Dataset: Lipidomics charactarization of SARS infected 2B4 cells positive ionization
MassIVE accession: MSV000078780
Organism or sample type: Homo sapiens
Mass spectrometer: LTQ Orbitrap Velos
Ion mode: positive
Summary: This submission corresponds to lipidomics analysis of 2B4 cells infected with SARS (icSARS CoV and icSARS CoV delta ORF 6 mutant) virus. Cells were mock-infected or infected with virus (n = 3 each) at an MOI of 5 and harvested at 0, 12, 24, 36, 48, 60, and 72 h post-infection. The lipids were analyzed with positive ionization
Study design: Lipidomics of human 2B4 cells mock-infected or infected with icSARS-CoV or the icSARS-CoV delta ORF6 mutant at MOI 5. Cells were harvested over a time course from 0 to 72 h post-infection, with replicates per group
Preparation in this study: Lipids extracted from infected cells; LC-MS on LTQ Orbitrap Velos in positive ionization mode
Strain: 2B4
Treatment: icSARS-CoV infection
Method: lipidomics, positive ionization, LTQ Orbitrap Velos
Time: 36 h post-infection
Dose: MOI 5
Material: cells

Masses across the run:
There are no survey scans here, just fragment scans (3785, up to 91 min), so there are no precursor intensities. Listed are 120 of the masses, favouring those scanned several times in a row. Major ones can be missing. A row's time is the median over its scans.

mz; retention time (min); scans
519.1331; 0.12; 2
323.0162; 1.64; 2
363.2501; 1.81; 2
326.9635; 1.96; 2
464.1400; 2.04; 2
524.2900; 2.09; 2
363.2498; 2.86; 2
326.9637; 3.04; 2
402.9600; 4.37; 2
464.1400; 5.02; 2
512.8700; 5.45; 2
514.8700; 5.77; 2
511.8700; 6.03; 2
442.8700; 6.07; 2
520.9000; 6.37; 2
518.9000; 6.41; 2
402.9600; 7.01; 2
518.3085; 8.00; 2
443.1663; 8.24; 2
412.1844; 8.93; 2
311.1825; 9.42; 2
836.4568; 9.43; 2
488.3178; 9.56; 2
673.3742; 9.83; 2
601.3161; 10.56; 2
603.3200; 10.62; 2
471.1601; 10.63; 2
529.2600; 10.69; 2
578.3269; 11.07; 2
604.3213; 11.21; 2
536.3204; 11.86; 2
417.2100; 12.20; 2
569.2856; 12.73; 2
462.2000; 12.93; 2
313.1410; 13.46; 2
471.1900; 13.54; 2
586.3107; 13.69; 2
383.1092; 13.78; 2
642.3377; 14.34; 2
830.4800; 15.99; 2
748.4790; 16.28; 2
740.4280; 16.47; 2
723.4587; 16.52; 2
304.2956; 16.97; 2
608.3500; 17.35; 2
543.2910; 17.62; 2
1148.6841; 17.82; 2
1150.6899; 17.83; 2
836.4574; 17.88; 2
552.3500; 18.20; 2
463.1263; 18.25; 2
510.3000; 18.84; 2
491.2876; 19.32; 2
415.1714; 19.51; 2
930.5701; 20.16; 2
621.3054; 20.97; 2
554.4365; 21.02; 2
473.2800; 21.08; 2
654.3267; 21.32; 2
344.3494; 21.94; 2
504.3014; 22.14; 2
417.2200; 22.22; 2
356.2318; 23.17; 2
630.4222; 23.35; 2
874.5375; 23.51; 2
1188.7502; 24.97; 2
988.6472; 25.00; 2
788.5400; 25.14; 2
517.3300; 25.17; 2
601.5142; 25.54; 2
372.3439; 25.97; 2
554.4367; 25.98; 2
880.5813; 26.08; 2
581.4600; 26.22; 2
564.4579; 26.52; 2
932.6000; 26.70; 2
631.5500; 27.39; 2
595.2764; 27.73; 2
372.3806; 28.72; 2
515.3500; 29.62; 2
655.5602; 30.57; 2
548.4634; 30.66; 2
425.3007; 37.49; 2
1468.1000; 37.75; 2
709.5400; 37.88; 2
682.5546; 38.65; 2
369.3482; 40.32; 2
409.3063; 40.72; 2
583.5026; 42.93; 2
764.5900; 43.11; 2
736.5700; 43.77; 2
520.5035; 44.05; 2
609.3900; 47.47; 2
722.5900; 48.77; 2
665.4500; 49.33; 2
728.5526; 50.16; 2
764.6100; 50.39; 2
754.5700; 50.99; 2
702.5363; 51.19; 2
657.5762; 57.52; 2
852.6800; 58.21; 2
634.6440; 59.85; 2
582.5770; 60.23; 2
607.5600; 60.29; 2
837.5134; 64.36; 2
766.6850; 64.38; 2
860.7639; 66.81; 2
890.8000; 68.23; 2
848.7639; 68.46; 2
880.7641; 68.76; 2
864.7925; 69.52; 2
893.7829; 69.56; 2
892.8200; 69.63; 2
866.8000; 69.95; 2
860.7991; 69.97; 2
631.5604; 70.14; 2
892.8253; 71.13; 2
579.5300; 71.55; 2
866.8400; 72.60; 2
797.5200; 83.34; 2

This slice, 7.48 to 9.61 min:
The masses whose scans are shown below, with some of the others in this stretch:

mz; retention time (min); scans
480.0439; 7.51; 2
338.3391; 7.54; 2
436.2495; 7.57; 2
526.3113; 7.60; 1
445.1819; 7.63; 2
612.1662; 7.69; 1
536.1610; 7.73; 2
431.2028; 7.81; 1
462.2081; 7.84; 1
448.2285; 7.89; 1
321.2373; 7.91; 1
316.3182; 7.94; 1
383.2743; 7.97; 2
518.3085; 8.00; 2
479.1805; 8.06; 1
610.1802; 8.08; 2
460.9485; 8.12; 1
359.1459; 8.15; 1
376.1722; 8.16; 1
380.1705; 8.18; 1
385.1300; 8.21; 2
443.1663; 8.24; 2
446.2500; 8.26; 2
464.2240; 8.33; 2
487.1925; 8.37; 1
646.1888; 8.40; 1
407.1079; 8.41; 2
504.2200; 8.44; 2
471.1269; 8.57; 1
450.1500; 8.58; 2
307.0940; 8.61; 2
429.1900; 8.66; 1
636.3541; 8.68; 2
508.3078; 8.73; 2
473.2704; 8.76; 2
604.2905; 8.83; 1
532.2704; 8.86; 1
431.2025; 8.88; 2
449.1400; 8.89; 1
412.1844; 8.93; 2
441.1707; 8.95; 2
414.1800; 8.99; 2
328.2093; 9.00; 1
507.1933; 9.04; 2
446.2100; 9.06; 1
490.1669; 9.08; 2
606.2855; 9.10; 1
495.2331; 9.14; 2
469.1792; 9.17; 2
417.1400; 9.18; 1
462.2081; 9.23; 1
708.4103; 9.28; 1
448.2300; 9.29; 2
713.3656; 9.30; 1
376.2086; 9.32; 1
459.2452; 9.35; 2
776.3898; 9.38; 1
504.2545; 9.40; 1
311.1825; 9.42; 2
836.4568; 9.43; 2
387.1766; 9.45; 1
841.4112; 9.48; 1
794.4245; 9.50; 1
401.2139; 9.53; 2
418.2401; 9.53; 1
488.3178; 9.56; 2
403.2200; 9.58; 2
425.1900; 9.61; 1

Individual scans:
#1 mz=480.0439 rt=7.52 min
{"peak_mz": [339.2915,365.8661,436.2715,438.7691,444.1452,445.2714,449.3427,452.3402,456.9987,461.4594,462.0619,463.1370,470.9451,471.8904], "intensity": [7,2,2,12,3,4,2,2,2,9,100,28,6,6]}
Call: Likely inorganic or metal-containing ion. This scan alone may not settle the call.

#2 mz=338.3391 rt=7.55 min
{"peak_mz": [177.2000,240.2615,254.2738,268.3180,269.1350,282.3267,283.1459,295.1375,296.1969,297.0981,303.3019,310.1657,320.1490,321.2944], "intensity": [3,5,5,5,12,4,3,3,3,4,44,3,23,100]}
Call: Best ion formula, uncertain: C22H44NO+. This scan alone may not settle the call. Some main peaks are unassigned, so the spectrum may be mixed.

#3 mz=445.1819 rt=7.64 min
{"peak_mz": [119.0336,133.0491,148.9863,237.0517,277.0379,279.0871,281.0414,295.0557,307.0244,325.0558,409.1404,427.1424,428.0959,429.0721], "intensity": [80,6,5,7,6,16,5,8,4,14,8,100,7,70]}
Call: The ion is C24H29O8+. This scan alone may not settle the call. Some main peaks are unassigned, so the spectrum may be mixed.

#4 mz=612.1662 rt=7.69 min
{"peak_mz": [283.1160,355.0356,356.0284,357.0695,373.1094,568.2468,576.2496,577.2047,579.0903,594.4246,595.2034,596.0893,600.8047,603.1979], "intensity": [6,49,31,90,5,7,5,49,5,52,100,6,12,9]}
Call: Best ion formula, uncertain: C30H30NO13+. Some main peaks are unassigned, so the spectrum may be mixed.

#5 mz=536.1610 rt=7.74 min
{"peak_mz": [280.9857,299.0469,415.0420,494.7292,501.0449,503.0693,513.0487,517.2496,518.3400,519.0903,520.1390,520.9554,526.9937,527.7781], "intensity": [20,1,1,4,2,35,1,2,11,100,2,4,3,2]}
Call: Likely siloxane background ion. This scan alone may not settle the call.

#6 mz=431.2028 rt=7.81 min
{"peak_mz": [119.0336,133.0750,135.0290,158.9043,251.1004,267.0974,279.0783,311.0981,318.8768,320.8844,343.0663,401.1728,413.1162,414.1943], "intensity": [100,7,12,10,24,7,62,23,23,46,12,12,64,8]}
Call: Best ion formula, uncertain: C24H31O7+. This scan alone may not settle the call. Some main peaks are unassigned, so the spectrum may be mixed.

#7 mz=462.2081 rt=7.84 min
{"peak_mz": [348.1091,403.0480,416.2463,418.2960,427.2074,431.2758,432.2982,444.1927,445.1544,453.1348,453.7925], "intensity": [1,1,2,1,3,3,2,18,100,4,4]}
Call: Best ion formula, uncertain: C24H32NO8+. This ion alone may not settle the call. Some main peaks are unassigned, so the spectrum may be mixed.

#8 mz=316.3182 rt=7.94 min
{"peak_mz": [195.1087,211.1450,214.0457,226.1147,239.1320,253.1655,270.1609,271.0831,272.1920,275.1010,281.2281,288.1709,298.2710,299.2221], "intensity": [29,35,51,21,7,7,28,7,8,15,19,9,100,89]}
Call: Best ion formula, uncertain: C19H42NO2+. Some main peaks are unassigned, so the spectrum may be mixed.

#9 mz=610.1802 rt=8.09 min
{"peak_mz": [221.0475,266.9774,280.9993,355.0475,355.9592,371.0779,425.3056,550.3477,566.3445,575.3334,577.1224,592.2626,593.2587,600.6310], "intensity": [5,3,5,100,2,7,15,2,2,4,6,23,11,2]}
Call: Likely siloxane background ion. This scan alone may not settle the call.

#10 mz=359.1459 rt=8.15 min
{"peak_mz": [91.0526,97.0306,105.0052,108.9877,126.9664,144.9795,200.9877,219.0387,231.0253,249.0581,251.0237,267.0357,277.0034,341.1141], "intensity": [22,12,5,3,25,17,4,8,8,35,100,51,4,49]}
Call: Best ion formula, uncertain: C20H23O6+. This scan alone may not settle the call. Some main peaks are unassigned, so the spectrum may be mixed.

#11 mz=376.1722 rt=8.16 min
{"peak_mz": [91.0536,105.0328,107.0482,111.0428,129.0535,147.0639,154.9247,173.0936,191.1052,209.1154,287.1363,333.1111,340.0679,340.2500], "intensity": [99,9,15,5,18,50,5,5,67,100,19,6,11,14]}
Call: Ion C20H26NO6+, likely [M+NH4]+ of C20H22O6; structure open.
Ranked candidates for C20H22O6 [M+NH4]+:
13% OCC(O)C1OC(c2ccccc2)OC2COC(c3ccccc3)OC21
8% OC1COC(c2ccccc2)OC1C(O)C1COC(c2ccccc2)O1
8% OCC1OC(c2ccccc2)OC2C(CO)OC(c3ccccc3)OC12
7% OC(C1COC(c2ccccc2)O1)C(O)C1COC(c2ccccc2)O1
5% OC1COC(c2ccccc2)OC(C2COC(c3ccccc3)O2)C1O
59% none of these

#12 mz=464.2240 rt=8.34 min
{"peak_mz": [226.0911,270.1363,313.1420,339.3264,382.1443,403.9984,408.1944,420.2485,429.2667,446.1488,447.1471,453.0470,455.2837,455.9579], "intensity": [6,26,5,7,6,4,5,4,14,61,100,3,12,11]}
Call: Best ion formula, uncertain: C24H34NO8+. This scan alone may not settle the call. Some main peaks are unassigned, so the spectrum may be mixed.

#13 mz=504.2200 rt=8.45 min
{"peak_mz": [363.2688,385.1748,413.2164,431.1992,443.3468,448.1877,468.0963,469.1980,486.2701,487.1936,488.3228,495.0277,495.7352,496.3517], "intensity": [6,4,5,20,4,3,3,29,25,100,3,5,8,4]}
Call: Best ion formula, uncertain: C27H30N5O5+.

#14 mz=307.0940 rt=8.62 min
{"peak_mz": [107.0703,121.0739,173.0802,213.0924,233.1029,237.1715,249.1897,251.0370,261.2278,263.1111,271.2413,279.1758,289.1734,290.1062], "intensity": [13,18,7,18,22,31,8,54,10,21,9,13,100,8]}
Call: The ion is C19H15O4+. This scan alone may not settle the call. Some main peaks are unassigned, so the spectrum may be mixed.

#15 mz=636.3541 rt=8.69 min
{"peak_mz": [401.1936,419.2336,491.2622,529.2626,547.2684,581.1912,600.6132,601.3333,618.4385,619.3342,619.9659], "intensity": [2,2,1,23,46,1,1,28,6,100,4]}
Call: The ion is C30H54NO13+. This scan alone may not settle the call.

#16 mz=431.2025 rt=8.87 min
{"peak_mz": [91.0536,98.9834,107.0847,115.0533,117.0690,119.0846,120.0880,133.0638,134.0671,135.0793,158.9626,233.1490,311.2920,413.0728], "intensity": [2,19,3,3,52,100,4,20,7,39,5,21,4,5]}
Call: Best ion formula, uncertain: C24H31O7+.

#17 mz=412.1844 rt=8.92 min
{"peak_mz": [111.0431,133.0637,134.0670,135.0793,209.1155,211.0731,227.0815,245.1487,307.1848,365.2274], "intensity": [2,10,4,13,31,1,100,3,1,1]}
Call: [M+NH4]+ of C21H27ClO5, probably CC(C)(c1ccc(OCC(O)CO)cc1)c1ccc(OCC(O)CCl)cc1. Class: Benzene and substituted derivatives.
Ranked candidates for C21H27ClO5 [M+NH4]+:
83% CC(C)(c1ccc(OCC(O)CO)cc1)c1ccc(OCC(O)CCl)cc1
17% none of these

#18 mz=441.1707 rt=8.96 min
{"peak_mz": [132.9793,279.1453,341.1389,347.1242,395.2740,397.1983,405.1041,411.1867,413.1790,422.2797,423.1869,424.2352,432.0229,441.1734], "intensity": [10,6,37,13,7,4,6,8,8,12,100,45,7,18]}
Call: Best ion formula, uncertain: C21H29O10+. This scan alone may not settle the call. Some main peaks are unassigned, so the spectrum may be mixed.

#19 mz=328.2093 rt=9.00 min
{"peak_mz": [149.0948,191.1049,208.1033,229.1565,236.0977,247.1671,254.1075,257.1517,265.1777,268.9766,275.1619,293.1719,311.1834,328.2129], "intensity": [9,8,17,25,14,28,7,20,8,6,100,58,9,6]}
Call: Ion C17H30NO5+, likely [M+NH4]+ of C17H26O5; structure open.
Ranked candidates for C17H26O5 [M+NH4]+:
6% Cytosporin C, CCCCCC1=C(C=O)C2OC(C)(C)C(O)CC23OC3C1O
4% CCCCC12CCC3C(C)CCC4CC(=O)OC(O1)C43OO2
90% none of these

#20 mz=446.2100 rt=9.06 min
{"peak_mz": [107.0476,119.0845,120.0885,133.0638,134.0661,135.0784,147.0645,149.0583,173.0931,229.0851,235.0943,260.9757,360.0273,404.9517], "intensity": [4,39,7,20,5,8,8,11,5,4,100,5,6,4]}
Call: By mass alone: 147.0645 C6H11O4+, 119.0845 C9H11+.

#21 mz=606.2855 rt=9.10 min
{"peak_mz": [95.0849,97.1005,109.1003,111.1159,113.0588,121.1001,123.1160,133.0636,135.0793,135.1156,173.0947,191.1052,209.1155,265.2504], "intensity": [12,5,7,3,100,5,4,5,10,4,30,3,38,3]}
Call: Ion C31H44NO11+, likely [M+NH4]+ of C31H40O11; structure open. Class: Benzene and substituted derivatives.

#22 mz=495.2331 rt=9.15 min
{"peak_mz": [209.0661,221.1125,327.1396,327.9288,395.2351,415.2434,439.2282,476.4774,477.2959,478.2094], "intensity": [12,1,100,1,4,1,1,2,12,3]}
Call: The ion is C29H35O7+. This scan alone may not settle the call. Some main peaks are unassigned, so the spectrum may be mixed.

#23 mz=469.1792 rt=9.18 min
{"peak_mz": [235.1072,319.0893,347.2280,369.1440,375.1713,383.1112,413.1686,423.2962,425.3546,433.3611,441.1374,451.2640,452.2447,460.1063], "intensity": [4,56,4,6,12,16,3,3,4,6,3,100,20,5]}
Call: Best ion formula, uncertain: C24H30NaO8+. Some main peaks are unassigned, so the spectrum may be mixed.

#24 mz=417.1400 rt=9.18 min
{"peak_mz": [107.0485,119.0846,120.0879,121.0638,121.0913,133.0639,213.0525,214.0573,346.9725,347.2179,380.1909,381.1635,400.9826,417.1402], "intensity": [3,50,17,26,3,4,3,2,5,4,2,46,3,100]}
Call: Ion C21H27ClNaO5+, likely [M+Na]+ of C21H27ClO5; structure open.
Ranked candidates for C21H27ClO5 [M+Na]+:
24% CC(C)(c1ccc(OCC(O)CO)cc1)c1ccc(OCC(O)CCl)cc1
21% CC12C=CC(=O)C=C1CCC1C2C(O)CC2(C)C1CC(O)C2(O)C(=O)CCl
20% CC12C=CC(=O)C=C1C(Cl)CC1C2C(O)CC2(C)C1CCC2(O)C(=O)CO
5% Loteprednol, CC12C=CC(=O)C=C1CCC1C2C(O)CC2(C)C1CCC2(O)C(=O)OCCl
30% none of these

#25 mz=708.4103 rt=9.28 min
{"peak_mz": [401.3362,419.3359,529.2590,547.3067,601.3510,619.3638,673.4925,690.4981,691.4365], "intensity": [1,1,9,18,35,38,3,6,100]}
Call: The ion is C34H62NO14+. This scan alone may not settle the call. Some main peaks are unassigned, so the spectrum may be mixed.

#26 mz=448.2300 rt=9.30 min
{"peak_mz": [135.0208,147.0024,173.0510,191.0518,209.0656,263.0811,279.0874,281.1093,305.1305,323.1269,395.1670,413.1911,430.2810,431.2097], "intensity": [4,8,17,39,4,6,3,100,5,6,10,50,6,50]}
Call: The ion is C24H34NO7+. This scan alone may not settle the call. Some main peaks are unassigned, so the spectrum may be mixed.

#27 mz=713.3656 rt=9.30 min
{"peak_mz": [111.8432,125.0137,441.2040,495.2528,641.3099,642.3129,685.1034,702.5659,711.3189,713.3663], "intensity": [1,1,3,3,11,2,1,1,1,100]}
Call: Best ion formula, uncertain: C34H58NaO14+. This ion alone may not settle the call.

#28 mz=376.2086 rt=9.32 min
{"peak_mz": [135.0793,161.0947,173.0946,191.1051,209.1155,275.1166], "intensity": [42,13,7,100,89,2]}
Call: Putatively Bisphenol A (2,3-dihydroxypropyl) glycidyl ether (C21H26O5, [M+NH4]+): CC(C)(c1ccc(OCC(O)CO)cc1)c1ccc(OCC2CO2)cc1

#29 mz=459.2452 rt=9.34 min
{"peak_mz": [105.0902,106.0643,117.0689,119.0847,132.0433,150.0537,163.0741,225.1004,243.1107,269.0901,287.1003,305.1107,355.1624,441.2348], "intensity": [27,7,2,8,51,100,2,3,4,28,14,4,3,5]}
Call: Ion C25H35N2O6+, likely [M+H]+ of C25H34N2O6; structure open. Class: Benzene and substituted derivatives.
Ranked candidates for C25H34N2O6 [M+H]+:
9% CC(C)(CO)COC(=O)Nc1ccc(Cc2ccc(NC(=O)OCC(C)(C)CO)cc2)cc1 (in silico)
3% O=C(Nc1ccc(Cc2ccc(NC(=O)OCCCCCO)cc2)cc1)OCCCCCO (in silico)
88% none of these

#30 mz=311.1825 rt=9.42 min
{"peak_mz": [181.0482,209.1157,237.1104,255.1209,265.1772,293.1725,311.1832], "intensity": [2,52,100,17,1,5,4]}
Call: Ion C17H27O5+, likely [M+H]+ of C17H26O5; structure open.

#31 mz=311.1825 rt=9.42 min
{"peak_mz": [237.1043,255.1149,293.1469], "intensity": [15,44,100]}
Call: Best ion formula, uncertain: C17H27O5+. This scan alone may not settle the call. Some main peaks are unassigned, so the spectrum may be mixed.

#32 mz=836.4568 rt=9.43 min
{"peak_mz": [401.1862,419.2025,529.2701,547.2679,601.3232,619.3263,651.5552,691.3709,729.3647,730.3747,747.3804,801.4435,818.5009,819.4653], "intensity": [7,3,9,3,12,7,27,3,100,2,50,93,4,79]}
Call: Best ion formula, uncertain: C40H70NO17+. This scan alone may not settle the call.

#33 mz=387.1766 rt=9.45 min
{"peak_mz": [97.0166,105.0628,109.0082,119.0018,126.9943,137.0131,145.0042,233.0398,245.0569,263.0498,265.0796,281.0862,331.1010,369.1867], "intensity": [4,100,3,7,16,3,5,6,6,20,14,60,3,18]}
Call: Best ion formula, uncertain: C22H27O6+. This scan alone may not settle the call. Some main peaks are unassigned, so the spectrum may be mixed.

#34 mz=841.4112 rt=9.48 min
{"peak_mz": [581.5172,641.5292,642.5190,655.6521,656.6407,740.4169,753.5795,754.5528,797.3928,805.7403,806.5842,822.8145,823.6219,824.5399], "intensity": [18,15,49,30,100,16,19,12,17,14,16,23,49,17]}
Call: Best ion formula, uncertain: C40H66NaO17+. This ion alone may not settle the call.

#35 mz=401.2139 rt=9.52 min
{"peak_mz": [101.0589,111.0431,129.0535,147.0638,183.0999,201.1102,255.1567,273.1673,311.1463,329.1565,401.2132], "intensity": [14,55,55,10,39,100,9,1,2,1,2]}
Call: The ion is C20H33O8+. Class: Carboxylic acids and derivatives.

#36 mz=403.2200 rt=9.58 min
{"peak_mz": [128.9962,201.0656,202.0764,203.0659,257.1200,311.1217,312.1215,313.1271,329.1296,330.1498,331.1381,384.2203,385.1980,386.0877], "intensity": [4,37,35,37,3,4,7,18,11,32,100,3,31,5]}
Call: Best ion formula, uncertain: C20H33O8+. The selected precursor is its M+2 isotope peak.

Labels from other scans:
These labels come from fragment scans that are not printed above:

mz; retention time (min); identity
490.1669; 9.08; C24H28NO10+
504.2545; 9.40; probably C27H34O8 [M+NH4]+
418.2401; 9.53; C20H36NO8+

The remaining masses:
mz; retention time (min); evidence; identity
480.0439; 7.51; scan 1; probably an inorganic or metal-containing ion
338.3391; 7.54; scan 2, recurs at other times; tentatively C22H44NO+ (the spectrum may be mixed) (perhaps background, or a peak's tail)
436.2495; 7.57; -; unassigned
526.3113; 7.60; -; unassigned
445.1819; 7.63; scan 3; probably C24H29O8+ (the spectrum may be mixed)
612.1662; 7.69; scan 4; tentatively C30H30NO13+ (the spectrum may be mixed)
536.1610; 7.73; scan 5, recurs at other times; probably a siloxane background ion (perhaps background, or a peak's tail)
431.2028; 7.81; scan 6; tentatively C24H31O7+ (the spectrum may be mixed)
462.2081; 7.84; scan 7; tentatively C24H32NO8+ (the spectrum may be mixed)
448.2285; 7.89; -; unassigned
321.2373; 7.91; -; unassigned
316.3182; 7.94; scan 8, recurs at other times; tentatively C19H42NO2+ (the spectrum may be mixed) (perhaps background, or a peak's tail)
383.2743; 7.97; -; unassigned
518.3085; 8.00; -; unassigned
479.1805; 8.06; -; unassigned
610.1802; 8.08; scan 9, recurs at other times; probably a siloxane background ion (perhaps background, or a peak's tail)
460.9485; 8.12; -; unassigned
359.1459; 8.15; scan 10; tentatively C20H23O6+ (the spectrum may be mixed)
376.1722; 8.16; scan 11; probably C20H22O6 [M+NH4]+
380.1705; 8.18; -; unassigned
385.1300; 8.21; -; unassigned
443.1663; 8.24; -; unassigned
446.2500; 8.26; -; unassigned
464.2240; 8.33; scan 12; tentatively C24H34NO8+ (the spectrum may be mixed)
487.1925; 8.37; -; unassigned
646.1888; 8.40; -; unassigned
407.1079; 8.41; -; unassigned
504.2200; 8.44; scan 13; tentatively C27H30N5O5+
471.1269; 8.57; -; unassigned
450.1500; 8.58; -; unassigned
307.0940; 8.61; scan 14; probably C19H15O4+ (the spectrum may be mixed)
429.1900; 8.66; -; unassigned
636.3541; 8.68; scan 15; probably C30H54NO13+
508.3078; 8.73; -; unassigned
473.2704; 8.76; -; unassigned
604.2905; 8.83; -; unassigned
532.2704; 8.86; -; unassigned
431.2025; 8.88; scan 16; tentatively C24H31O7+
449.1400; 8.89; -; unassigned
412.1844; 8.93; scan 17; likely CC(C)(c1ccc(OCC(O)CO)cc1)c1ccc(OCC(O)CCl)cc1, C21H27ClO5 [M+NH4]+
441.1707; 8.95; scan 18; tentatively C21H29O10+ (the spectrum may be mixed)
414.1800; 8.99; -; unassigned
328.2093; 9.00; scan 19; probably C17H26O5 [M+NH4]+
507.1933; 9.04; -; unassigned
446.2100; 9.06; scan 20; unassigned
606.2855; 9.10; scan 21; probably C31H40O11 [M+NH4]+
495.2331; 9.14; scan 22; probably C29H35O7+ (the spectrum may be mixed)
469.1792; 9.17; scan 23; tentatively C24H30NaO8+ (the spectrum may be mixed)
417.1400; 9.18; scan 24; probably C21H27ClO5 [M+Na]+
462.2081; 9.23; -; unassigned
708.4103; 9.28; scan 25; probably C34H62NO14+ (the spectrum may be mixed)
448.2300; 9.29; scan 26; probably C24H34NO7+ (the spectrum may be mixed)
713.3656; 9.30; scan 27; tentatively C34H58NaO14+
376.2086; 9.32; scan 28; putatively Bisphenol A (2,3-dihydroxypropyl) glycidyl ether, C21H26O5 [M+NH4]+, usually a lab contaminant
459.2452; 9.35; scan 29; probably C25H34N2O6 [M+H]+
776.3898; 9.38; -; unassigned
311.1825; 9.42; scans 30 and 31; probably C17H26O5 [M+H]+
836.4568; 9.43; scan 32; tentatively C40H70NO17+
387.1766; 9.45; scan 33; tentatively C22H27O6+ (the spectrum may be mixed)
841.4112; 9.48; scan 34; tentatively C40H66NaO17+
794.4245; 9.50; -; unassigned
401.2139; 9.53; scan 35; C20H33O8+
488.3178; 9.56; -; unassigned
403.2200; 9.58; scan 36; perhaps an isotope peak of C20H33O8+
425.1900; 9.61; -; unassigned